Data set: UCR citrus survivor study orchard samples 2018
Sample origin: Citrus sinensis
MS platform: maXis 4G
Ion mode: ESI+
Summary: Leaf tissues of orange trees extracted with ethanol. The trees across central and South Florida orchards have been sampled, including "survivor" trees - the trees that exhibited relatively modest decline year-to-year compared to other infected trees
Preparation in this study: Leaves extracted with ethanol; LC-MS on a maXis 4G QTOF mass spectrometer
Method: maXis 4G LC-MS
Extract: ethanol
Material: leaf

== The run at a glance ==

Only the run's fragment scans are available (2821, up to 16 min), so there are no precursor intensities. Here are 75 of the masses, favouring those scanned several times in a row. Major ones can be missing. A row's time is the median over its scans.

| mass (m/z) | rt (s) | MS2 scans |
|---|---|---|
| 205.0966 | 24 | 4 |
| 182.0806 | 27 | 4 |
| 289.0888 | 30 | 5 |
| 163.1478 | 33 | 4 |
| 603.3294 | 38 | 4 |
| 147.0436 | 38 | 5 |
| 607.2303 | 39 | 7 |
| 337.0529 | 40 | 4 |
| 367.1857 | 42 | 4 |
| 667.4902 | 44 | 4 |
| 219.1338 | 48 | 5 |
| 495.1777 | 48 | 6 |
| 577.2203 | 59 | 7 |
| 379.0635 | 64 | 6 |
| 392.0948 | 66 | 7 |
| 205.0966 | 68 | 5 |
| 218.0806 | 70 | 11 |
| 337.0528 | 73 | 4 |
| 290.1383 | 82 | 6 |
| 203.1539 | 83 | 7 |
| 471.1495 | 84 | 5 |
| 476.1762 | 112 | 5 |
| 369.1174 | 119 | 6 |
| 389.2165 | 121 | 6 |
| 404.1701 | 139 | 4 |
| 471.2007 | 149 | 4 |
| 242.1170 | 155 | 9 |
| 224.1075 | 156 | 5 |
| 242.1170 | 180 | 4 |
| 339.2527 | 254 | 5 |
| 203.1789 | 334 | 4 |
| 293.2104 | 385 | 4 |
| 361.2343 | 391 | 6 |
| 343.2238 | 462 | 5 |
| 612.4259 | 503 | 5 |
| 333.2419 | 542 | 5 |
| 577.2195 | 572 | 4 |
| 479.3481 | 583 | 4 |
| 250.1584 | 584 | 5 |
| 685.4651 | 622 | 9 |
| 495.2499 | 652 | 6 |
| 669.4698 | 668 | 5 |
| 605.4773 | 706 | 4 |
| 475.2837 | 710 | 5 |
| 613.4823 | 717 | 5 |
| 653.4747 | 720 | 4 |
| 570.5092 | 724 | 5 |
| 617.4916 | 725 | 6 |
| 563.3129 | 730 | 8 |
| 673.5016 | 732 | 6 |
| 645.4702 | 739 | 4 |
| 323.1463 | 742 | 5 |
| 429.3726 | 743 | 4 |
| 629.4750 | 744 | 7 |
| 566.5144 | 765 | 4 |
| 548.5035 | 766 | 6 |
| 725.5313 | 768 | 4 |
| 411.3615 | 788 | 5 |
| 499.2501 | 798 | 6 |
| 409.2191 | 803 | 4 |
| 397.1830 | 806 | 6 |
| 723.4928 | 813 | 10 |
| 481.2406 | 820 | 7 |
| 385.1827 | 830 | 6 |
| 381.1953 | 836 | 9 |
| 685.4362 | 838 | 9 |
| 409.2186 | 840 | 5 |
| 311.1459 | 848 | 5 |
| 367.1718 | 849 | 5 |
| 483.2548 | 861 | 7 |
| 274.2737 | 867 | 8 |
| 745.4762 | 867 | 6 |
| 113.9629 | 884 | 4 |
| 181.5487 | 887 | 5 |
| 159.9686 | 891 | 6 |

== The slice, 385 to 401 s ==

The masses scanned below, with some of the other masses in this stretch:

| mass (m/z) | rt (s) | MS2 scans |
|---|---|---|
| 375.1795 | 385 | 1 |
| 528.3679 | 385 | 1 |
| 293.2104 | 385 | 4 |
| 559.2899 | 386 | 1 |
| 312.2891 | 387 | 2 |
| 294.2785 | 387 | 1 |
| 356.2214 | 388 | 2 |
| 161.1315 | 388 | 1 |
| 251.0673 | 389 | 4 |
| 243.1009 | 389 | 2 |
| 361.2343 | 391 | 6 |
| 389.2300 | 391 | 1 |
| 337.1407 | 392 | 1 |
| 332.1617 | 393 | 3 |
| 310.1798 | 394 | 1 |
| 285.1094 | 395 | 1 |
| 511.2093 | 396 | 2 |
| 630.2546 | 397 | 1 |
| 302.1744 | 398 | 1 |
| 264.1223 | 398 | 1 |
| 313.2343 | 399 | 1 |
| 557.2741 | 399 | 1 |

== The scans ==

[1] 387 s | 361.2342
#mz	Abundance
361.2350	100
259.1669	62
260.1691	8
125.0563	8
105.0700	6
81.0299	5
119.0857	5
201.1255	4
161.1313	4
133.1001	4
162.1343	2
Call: Ion C20H34NaO4+, likely [M+Na]+ of C20H34O4; structure open. Confidence 0.96.
Peak formulas, by exact mass:
  81.0299 C3H6NaO+
  105.0700 C8H9+
  119.0857 C9H11+
  125.0563 C5H10NaO2+
  133.1001 C10H13+
  161.1313 C12H17+
  259.1669 C17H23O2+
  361.2350 C20H34NaO4+ (precursor)

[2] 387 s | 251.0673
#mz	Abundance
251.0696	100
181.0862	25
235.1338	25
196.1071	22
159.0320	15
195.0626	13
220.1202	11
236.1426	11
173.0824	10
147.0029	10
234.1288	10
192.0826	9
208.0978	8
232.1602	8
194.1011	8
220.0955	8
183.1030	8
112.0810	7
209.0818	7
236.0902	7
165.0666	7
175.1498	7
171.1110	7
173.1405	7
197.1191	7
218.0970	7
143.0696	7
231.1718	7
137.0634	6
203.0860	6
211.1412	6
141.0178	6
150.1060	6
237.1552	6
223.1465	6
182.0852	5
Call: Neutral losses: SO3 to 171.1110, C3H2O3 to 165.0666. Fragments with one fitting formula: 143.0696 C7H11O3+, 141.0178 C6H5O4+.

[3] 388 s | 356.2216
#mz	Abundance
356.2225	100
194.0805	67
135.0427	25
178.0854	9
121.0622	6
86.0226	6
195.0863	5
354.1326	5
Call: Tentative composition C22H30NO3+. Confidence 0.77.
Peak formulas, by exact mass:
  86.0226 C3H4NO2+
  135.0427 C8H7O2+
  178.0854 C10H12NO2+
  194.0805 C10H12NO3+
  356.2225 C22H30NO3+ (precursor)

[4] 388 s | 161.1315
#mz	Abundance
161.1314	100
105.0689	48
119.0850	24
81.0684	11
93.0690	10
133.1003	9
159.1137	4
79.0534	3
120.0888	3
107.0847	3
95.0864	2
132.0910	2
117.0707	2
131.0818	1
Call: Composition C12H17+; not identified further. Confidence 1.00.
Candidates for C12H18O [M+H-H2O]+, with the chance of each:
  0.06 1-ethenyl-2-methyl-5-prop-1-en-2-ylcyclohex-2-en-1-ol, C=CC1(O)CC(C(=C)C)CC=C1C
  0.06 CC1(C)C2CC=C(C3(O)CC3)C1C2
  0.04 3-(6,6-dimethyl-2-bicyclo[3.1.1]hept-2-enyl)prop-2-en-1-ol, CC1(C)C2CC=C(C=CCO)C1C2
  0.03 4,7-dimethyl-2,3,4,4a,5,6-hexahydronaphthalen-2-ol, CC1=CC2=CC(O)CC(C)C2CC1
  0.81 something else
Peak formulas, by exact mass:
  79.0534 C6H7+
  93.0690 C7H9+
  105.0689 C8H9+
  107.0847 C8H11+
  119.0850 C9H11+
  133.1003 C10H13+
  161.1314 C12H17+ (precursor)

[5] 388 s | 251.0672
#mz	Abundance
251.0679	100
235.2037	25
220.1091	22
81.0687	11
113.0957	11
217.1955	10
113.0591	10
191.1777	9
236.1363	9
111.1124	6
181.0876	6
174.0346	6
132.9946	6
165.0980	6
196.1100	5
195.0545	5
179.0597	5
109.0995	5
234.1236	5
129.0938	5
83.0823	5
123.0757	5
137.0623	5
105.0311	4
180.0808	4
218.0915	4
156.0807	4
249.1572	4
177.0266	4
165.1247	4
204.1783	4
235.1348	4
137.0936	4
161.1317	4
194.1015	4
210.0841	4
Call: Fragments with one fitting formula: 113.0957 C7H13O+, 113.0591 C6H9O2+.

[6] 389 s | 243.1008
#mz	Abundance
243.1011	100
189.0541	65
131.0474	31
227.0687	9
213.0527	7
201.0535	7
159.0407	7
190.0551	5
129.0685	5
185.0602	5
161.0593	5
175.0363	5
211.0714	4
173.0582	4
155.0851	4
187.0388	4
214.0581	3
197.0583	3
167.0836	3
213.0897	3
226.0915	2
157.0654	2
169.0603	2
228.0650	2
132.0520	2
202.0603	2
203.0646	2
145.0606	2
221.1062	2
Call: Composition C15H15O3+; not identified further. Confidence 1.00. Class: Coumarins and derivatives.
Peak formulas, by exact mass:
  129.0685 C10H9+
  155.0851 C12H11+
  161.0593 C10H9O2+
  173.0582 C11H9O2+
  187.0388 C11H7O3+
  189.0541 C11H9O3+
  197.0583 C13H9O2+
  201.0535 C12H9O3+
  213.0527 C13H9O3+
  227.0687 C14H11O3+
  243.1011 C15H15O3+ (precursor)

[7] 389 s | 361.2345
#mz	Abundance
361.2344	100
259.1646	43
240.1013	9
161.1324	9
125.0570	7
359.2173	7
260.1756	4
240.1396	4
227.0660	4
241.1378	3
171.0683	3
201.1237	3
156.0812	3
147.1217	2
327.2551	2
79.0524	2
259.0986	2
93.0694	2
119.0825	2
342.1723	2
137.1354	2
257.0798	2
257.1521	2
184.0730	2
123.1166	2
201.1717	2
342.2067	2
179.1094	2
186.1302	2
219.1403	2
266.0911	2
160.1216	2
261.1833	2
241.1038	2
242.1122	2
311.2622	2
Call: Tentative composition C20H34NaO4+. Confidence 0.79.
Peak formulas, by exact mass:
  93.0694 C7H9+
  123.1166 C9H15+
  125.0570 C5H10NaO2+
  161.1324 C12H17+
  201.1237 C12H18NaO+
  259.1646 C15H24NaO2+
  361.2344 C20H34NaO4+ (precursor)

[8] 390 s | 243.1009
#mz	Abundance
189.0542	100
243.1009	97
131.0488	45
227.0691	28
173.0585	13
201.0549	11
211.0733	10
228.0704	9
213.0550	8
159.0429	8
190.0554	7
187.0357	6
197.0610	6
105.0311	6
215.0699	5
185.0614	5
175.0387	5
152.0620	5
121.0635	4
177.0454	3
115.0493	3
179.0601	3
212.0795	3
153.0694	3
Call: Composition C15H15O3+; not identified further. Confidence 1.00.
Peak formulas, by exact mass:
  131.0488 C9H7O+
  159.0429 C10H7O2+
  173.0585 C11H9O2+
  175.0387 C10H7O3+
  189.0542 C11H9O3+
  215.0699 C13H11O3+
  227.0691 C14H11O3+
  243.1009 C15H15O3+ (precursor)

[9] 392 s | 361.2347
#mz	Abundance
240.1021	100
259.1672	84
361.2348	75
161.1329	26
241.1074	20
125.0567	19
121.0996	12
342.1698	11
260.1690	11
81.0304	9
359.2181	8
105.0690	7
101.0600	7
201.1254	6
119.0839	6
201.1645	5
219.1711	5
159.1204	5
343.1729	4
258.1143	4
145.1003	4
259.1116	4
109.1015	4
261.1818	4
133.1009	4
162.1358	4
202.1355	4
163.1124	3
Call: Ion C20H34NaO4+, likely [M+Na]+ of C20H34O4; structure open.

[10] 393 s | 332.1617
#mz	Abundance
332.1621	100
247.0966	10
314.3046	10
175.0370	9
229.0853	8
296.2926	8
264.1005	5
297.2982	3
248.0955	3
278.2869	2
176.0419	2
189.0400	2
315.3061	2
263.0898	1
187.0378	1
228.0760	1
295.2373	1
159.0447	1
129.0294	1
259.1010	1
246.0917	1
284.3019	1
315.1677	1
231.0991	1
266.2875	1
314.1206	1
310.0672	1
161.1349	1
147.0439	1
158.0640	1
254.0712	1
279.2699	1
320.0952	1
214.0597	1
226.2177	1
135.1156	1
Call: Composition C20H23NNaO2+; not identified further. This ion alone may not settle the call.

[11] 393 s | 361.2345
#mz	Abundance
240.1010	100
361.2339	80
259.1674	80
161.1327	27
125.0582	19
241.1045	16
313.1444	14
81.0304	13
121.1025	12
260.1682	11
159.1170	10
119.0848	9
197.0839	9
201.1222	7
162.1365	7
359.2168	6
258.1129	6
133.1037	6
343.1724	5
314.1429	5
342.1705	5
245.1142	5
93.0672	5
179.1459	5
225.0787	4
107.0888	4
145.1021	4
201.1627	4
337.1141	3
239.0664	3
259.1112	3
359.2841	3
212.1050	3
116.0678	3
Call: Tentative composition C20H34NaO4+. This scan alone may not settle the call.

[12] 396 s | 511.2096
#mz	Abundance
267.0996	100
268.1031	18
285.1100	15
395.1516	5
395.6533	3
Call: Tentative composition C30H32NaO6+. Confidence 0.67.
Peak formulas, by exact mass:
  267.0996 C17H15O3+
  285.1100 C17H17O4+

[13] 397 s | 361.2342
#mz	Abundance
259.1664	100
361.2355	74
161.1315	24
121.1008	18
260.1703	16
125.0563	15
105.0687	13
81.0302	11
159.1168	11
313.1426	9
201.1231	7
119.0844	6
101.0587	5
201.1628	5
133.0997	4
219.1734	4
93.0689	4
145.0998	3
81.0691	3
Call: Fragments with one fitting formula: 161.1315 C12H17+, 159.1168 C12H15+, 121.1008 C9H13+, 119.0844 C9H11+, 105.0687 C8H9+. Ranked ion formulas (unconfirmed): C20H34NaO4+ 0.32.

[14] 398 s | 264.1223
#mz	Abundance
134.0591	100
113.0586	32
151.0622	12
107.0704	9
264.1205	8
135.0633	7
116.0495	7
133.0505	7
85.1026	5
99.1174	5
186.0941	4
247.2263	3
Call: Ion C14H18NO4+, likely [M+H]+ of C14H17NO4; structure open. Confidence 0.95.
Peak formulas, by exact mass:
  107.0704 C4H11O3+
  113.0586 C6H9O2+
  116.0495 C8H6N+
  134.0591 C8H8NO+
  151.0622 C8H9NO2+•
  264.1205 C14H18NO4+ (precursor)

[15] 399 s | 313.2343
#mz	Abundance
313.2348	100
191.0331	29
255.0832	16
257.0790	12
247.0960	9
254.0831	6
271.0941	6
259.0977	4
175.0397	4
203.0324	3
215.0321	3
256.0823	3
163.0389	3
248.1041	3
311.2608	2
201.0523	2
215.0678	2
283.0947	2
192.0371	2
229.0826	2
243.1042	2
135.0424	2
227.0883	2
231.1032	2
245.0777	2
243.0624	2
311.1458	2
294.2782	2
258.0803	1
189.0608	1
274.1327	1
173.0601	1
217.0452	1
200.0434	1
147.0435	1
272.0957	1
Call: Composition C16H34NaO4+; not identified further. This ion alone may not settle the call.

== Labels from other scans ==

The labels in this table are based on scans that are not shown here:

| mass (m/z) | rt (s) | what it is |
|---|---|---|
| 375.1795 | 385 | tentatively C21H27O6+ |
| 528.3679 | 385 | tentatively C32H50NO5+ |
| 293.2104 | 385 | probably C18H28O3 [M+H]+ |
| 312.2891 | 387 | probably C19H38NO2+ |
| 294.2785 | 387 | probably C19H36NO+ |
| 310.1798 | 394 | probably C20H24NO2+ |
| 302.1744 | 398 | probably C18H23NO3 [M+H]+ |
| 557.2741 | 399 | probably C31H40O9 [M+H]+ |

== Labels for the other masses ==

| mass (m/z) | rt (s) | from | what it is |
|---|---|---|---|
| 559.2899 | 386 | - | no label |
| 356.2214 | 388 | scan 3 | tentatively C22H30NO3+ |
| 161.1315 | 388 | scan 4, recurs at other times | C12H17+ (perhaps background, or a peak's tail) |
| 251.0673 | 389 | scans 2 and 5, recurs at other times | no label (perhaps background, or a peak's tail) |
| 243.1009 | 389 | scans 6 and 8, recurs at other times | C15H15O3+ (perhaps background, or a peak's tail) |
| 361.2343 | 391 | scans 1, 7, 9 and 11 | probably C20H34O4 [M+Na]+ |
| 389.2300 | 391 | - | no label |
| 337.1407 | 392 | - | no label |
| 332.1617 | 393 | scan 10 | probably C20H23NNaO2+ |
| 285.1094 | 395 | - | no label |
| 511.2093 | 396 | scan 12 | tentatively C30H32NaO6+ |
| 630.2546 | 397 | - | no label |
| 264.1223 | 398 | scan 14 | probably C14H17NO4 [M+H]+ |
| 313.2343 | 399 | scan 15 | probably C16H34NaO4+ |